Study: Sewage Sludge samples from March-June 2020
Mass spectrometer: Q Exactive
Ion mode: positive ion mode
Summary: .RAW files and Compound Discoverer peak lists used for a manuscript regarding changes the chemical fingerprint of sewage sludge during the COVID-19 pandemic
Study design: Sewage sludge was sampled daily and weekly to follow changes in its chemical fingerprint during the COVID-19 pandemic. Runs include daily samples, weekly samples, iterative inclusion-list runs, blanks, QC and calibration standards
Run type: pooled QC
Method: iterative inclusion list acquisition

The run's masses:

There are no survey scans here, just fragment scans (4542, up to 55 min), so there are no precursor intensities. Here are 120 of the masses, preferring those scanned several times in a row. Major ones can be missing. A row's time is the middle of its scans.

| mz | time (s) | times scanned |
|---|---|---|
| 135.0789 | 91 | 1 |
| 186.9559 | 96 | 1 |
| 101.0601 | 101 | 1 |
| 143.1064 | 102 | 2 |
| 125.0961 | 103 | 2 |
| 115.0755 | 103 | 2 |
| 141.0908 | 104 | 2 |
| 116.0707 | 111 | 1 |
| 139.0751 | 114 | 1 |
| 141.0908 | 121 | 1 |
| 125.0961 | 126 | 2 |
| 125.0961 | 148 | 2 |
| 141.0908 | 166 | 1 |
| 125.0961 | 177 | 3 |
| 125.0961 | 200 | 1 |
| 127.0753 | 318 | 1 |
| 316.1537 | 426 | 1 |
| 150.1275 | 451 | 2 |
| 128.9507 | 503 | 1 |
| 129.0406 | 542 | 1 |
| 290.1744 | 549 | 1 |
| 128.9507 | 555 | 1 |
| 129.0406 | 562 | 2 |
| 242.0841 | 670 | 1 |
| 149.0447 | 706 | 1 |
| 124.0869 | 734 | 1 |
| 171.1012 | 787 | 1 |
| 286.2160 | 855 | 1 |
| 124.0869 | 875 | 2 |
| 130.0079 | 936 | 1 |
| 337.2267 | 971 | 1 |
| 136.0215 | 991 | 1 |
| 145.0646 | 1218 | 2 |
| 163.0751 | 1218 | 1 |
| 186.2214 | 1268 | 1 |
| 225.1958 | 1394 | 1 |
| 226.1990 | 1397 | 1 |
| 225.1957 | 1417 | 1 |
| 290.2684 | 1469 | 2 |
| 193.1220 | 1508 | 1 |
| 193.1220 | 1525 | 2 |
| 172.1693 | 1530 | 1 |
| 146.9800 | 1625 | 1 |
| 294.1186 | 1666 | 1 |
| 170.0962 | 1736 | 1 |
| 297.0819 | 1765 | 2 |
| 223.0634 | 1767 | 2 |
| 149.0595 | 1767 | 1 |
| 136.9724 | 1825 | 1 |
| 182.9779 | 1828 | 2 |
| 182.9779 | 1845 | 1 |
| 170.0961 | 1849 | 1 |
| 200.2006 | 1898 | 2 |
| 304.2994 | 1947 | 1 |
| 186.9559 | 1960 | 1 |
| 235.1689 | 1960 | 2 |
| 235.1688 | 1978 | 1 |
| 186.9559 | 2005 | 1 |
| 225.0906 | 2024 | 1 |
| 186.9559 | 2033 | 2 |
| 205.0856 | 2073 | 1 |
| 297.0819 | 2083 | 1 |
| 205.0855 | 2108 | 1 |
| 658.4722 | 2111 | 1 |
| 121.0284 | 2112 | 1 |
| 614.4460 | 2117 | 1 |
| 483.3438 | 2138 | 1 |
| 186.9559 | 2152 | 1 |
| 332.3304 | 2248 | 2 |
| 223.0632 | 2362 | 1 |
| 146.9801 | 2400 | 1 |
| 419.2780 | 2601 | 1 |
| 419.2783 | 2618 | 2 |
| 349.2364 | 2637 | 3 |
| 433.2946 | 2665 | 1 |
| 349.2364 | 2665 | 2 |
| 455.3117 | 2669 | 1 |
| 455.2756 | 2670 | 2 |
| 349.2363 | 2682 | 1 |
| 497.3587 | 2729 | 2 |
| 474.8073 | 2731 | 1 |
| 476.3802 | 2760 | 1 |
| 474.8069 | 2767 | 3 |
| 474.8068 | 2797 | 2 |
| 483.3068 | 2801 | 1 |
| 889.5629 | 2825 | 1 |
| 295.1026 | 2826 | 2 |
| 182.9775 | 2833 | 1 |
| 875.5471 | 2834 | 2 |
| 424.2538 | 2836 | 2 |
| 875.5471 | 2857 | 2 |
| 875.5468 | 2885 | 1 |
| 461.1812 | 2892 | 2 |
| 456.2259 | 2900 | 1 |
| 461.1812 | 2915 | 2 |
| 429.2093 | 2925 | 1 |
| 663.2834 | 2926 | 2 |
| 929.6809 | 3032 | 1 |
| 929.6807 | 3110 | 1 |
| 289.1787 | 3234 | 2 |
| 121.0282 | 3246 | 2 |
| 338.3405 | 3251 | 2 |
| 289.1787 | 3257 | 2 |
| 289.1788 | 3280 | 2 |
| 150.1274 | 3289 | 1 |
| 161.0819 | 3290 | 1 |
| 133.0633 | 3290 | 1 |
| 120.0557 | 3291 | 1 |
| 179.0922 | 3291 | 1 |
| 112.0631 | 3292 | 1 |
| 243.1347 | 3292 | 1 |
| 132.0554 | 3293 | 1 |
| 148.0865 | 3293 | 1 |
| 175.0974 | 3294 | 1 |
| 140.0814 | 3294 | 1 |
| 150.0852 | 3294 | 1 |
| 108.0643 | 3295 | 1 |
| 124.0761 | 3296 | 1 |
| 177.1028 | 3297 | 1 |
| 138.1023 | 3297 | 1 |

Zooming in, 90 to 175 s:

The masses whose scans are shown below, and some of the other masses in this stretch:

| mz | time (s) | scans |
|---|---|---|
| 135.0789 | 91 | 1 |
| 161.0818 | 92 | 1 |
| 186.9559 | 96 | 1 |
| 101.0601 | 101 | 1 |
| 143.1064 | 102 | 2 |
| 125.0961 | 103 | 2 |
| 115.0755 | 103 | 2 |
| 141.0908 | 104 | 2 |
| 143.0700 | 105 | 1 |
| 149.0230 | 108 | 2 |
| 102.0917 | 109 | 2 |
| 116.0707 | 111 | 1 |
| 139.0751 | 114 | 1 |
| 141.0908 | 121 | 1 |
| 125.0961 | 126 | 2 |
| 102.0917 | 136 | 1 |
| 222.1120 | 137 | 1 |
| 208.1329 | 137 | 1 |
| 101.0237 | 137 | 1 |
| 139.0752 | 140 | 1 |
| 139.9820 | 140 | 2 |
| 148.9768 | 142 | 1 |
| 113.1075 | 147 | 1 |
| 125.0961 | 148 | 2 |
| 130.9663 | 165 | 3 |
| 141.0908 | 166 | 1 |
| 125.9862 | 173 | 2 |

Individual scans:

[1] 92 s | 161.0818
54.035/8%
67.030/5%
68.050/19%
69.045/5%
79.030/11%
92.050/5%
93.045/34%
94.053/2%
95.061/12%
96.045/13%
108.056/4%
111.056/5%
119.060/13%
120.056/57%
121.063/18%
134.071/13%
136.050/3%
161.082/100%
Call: Composition C8H9N4+; not identified further. Estimated probability 1.00.
Peak assignments:
  161.082 = C8H9N4+ (precursor)
  134.071 = C7H8N3+ loss of HCN
  121.063 = C6H7N3+•
  120.056 = C6H6N3+ loss of C2H3N
  119.060 = C7H7N2+ loss of CH2N2
  108.056 = C5H6N3+ loss of C3H3N
  95.061 = C5H7N2+ loss of C3H2N2
  93.045 = C5H5N2+ loss of C3H4N2
  92.050 = C6H6N+ loss of C2H3N3
  79.030 = C4H3N2+ loss of C4H6N2
  69.045 = C3H5N2+ loss of C5H4N2
  68.050 = C4H6N+ loss of C4H3N3
  67.030 = C3H3N2+ loss of C5H6N2
  54.035 = C3H4N+

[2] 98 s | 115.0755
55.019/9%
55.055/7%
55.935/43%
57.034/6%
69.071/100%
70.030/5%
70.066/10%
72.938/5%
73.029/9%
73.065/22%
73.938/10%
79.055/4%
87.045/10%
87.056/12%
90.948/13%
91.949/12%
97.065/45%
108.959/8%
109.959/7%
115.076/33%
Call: Ion C6H11O2+, likely [M+H]+ of C6H10O2; structure open. Estimated probability 0.97.
Peak assignments:
  115.076 = C6H11O2+ (precursor)
  97.065 = C6H9O+ loss of H2O
  87.045 = C4H7O2+ loss of C2H4
  79.055 = C6H7+ loss of 2 H2O
  73.065 = C4H9O+ loss of C2H2O
  73.029 = C3H5O2+ loss of C3H6
  69.071 = C5H9+ loss of CH2O2
  57.034 = C3H5O+ loss of C3H6O
  55.055 = C4H7+ loss of C2H4O2
  55.019 = C3H3O+ loss of C3H8O
Ranked candidates for C6H10O2 [M+H]+:
  Caprolactone, O=C1CCCCCO1 0.26
  not listed 0.74

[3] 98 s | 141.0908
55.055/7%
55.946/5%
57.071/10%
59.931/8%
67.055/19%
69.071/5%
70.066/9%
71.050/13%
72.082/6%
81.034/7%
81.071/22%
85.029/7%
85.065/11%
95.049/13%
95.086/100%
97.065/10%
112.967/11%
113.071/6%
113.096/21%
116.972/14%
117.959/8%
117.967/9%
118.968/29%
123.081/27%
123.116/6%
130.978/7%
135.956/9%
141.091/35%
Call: Composition C8H13O2+; not identified further. Estimated probability 1.00.
Peak assignments:
  141.091 = C8H13O2+ (precursor)
  123.081 = C8H11O+ loss of H2O
  113.096 = C7H13O+ loss of CO
  97.065 = C6H9O+ loss of C2H4O
  95.086 = C7H11+ loss of CH2O2
  95.049 = C6H7O+ loss of C2H6O
  85.065 = C5H9O+ loss of C3H4O
  85.029 = C4H5O2+ loss of C4H8
  81.071 = C6H9+ loss of C2H4O2
  81.034 = C5H5O+ loss of C3H8O
  71.050 = C4H7O+ loss of C4H6O
  69.071 = C5H9+ loss of C3H4O2
  67.055 = C5H7+ loss of C3H6O2
  57.071 = C4H9+ loss of C4H4O2
  55.055 = C4H7+ loss of C4H6O2
Ranked candidates:
  5-Oxooctanoic acid, CCCC(=O)CCCC(=O)O as [M+H-H2O]+ 0.09
  4-methyl-5-propyl-3H-furan-2-one, CCCC1=C(C)CC(=O)O1 as [M+H]+ 0.04
  2,2,4,4-Tetramethylcyclobutanedione, CC1(C)C(=O)C(C)(C)C1=O as [M+H]+ 0.04
  not listed 0.83

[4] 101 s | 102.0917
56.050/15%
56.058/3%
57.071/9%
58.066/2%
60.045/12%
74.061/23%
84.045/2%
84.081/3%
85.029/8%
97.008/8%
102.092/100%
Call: Composition C5H12NO+; not identified further. Estimated probability 0.91.
Peak assignments:
  102.092 = C5H12NO+ (precursor)
  84.081 = C5H10N+ loss of H2O
  74.061 = C3H8NO+ loss of C2H4
  60.045 = C2H6NO+ loss of C3H6
  58.066 = C3H8N+ loss of C2H4O
  57.071 = C4H9+ loss of CH3NO
  56.050 = C3H6N+ loss of C2H6O

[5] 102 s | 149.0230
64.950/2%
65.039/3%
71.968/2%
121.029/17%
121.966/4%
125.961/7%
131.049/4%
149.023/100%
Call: Composition C8H5O3+; not identified further. Estimated probability 1.00.
Peak assignments:
  149.023 = C8H5O3+ (precursor)
  121.029 = C7H5O2+ loss of CO
  65.039 = C5H5+ loss of C3O3

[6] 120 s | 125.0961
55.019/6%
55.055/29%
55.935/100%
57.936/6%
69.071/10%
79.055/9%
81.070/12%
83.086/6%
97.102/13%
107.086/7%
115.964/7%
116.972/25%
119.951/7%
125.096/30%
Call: Composition C8H13O+; not identified further. Much of the strong signal is not assigned to this ion.

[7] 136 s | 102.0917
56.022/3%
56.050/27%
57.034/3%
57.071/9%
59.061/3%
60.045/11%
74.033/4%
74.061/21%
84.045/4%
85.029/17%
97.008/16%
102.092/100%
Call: Composition C5H12NO+; not identified further. Estimated probability 0.91.
Peak assignments:
  102.092 = C5H12NO+ (precursor)
  74.061 = C3H8NO+ loss of C2H4
  60.045 = C2H6NO+ loss of C3H6
  57.071 = C4H9+ loss of CH3NO
  57.034 = C3H5O+ loss of C2H7N
  56.050 = C3H6N+ loss of C2H6O

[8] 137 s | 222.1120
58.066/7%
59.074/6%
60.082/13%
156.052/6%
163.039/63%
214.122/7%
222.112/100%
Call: Ion C12H16NO3+, likely [M+H]+ of C12H15NO3; structure open. Estimated probability 0.91.
Peak assignments:
  222.112 = C12H16NO3+ (precursor)
  163.039 = C9H7O3+ loss of C3H9N
  60.082 = C3H10N+
  58.066 = C3H8N+
Ranked candidates for C12H15NO3 [M+H]+:
  3-(3,4-dihydroxyphenyl)-N-propylprop-2-enamide, CCCNC(=O)C=Cc1ccc(O)c(O)c1 0.46
  3-(3,4-dihydroxyphenyl)-N-propan-2-ylprop-2-enamide, CC(C)NC(=O)C=Cc1ccc(O)c(O)c1 0.12
  not listed 0.42

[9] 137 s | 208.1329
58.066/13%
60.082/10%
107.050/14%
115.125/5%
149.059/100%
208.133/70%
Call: Composition C12H18NO2+; not identified further. Estimated probability 0.98.
Peak assignments:
  208.133 = C12H18NO2+ (precursor)
  149.059 = C9H9O2+ loss of C3H9N
  107.050 = C7H7O+
  60.082 = C3H10N+
  58.066 = C3H8N+

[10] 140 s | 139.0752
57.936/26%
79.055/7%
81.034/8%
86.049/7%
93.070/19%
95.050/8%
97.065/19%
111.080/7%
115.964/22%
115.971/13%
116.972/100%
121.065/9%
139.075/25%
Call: Composition C8H11O2+; not identified further. Another ion of the same compound would help confirm this. Much of the strong signal is not assigned to this ion.

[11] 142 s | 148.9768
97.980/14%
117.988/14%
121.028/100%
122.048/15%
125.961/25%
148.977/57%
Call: Reads as iron adduct ion (FeC2H7NO3+). This scan alone may not settle the call. Estimated probability 0.93.

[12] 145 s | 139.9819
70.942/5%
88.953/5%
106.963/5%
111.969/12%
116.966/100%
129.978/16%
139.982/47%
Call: Likely inorganic or metal-containing ion. Estimated probability 0.80.

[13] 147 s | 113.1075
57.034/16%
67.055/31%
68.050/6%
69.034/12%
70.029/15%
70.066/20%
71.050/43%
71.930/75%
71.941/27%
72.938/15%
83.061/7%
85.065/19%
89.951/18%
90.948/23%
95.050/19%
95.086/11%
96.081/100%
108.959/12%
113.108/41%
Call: Ion C6H13N2+, likely [M+H]+ of C6H12N2; structure open.

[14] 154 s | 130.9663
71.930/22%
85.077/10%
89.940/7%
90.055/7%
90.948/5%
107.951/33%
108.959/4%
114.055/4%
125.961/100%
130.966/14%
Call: Likely inorganic or metal-containing ion. Estimated probability 0.80.

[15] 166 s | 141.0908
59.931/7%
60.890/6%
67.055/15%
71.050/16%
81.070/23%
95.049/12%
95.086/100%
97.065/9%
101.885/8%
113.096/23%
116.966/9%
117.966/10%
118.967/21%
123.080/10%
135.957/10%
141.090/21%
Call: Composition C8H13O2+; not identified further. Estimated probability 1.00.
Peak assignments:
  141.090 = C8H13O2+ (precursor)
  123.080 = C8H11O+ loss of H2O
  113.096 = C7H13O+ loss of CO
  97.065 = C6H9O+ loss of C2H4O
  95.086 = C7H11+ loss of CH2O2
  95.049 = C6H7O+ loss of C2H6O
  81.070 = C6H9+ loss of C2H4O2
  71.050 = C4H7O+ loss of C4H6O
  67.055 = C5H7+ loss of C3H6O2
Ranked candidates:
  5-Oxooctanoic acid, CCCC(=O)CCCC(=O)O as [M+H-H2O]+ 0.09
  4-methyl-5-propyl-3H-furan-2-one, CCCC1=C(C)CC(=O)O1 as [M+H]+ 0.04
  2,2,4,4-Tetramethylcyclobutanedione, CC1(C)C(=O)C(C)(C)C1=O as [M+H]+ 0.04
  not listed 0.83

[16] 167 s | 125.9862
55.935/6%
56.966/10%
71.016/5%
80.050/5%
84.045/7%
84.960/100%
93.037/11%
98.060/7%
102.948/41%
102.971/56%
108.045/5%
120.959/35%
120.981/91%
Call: Likely inorganic or metal-containing ion. Estimated probability 0.80.

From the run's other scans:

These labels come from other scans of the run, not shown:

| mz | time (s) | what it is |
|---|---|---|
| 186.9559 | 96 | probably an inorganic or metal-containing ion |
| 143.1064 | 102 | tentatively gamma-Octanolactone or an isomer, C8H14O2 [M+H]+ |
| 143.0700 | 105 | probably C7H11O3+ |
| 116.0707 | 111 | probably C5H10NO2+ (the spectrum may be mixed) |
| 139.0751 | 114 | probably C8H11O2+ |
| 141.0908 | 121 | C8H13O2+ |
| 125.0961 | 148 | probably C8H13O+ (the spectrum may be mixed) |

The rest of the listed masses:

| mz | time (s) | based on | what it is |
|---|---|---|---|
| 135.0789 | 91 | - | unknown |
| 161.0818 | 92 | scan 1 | C8H9N4+ |
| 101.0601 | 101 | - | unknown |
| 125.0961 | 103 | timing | probably [M+H-H2O]+ of the molecule that gives 143.1064 (tentatively gamma-Octanolactone or an isomer) |
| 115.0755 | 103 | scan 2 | probably C6H10O2 [M+H]+ |
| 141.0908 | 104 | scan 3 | C8H13O2+ |
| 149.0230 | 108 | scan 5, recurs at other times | C8H5O3+ (perhaps background, or a peak's tail) |
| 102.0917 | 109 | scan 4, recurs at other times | C5H12NO+ (perhaps background, or a peak's tail) |
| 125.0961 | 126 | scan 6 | probably C8H13O+ (the spectrum may be mixed) |
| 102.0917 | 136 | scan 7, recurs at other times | C5H12NO+ (perhaps background, or a peak's tail) |
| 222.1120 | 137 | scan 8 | probably C12H15NO3 [M+H]+ |
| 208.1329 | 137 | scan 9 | C12H18NO2+ |
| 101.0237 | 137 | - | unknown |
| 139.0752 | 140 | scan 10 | probably C8H11O2+ (the spectrum may be mixed) |
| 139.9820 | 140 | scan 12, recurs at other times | probably an inorganic or metal-containing ion (perhaps background, or a peak's tail) |
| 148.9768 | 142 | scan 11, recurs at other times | probably an iron adduct ion (perhaps background, or a peak's tail) |
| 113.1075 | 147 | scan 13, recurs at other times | probably C6H12N2 [M+H]+ (perhaps background, or a peak's tail) |
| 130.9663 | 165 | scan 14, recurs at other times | probably an inorganic or metal-containing ion (perhaps background, or a peak's tail) |
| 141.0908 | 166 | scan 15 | C8H13O2+ |
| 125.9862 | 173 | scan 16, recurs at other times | probably an inorganic or metal-containing ion (perhaps background, or a peak's tail) |

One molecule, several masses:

- At 102 s, 2 masses probably come from one molecule, tentatively gamma-Octanolactone or an isomer (C8H14O2): 143.1064 [M+H]+ and 125.0961 [M+H-H2O]+.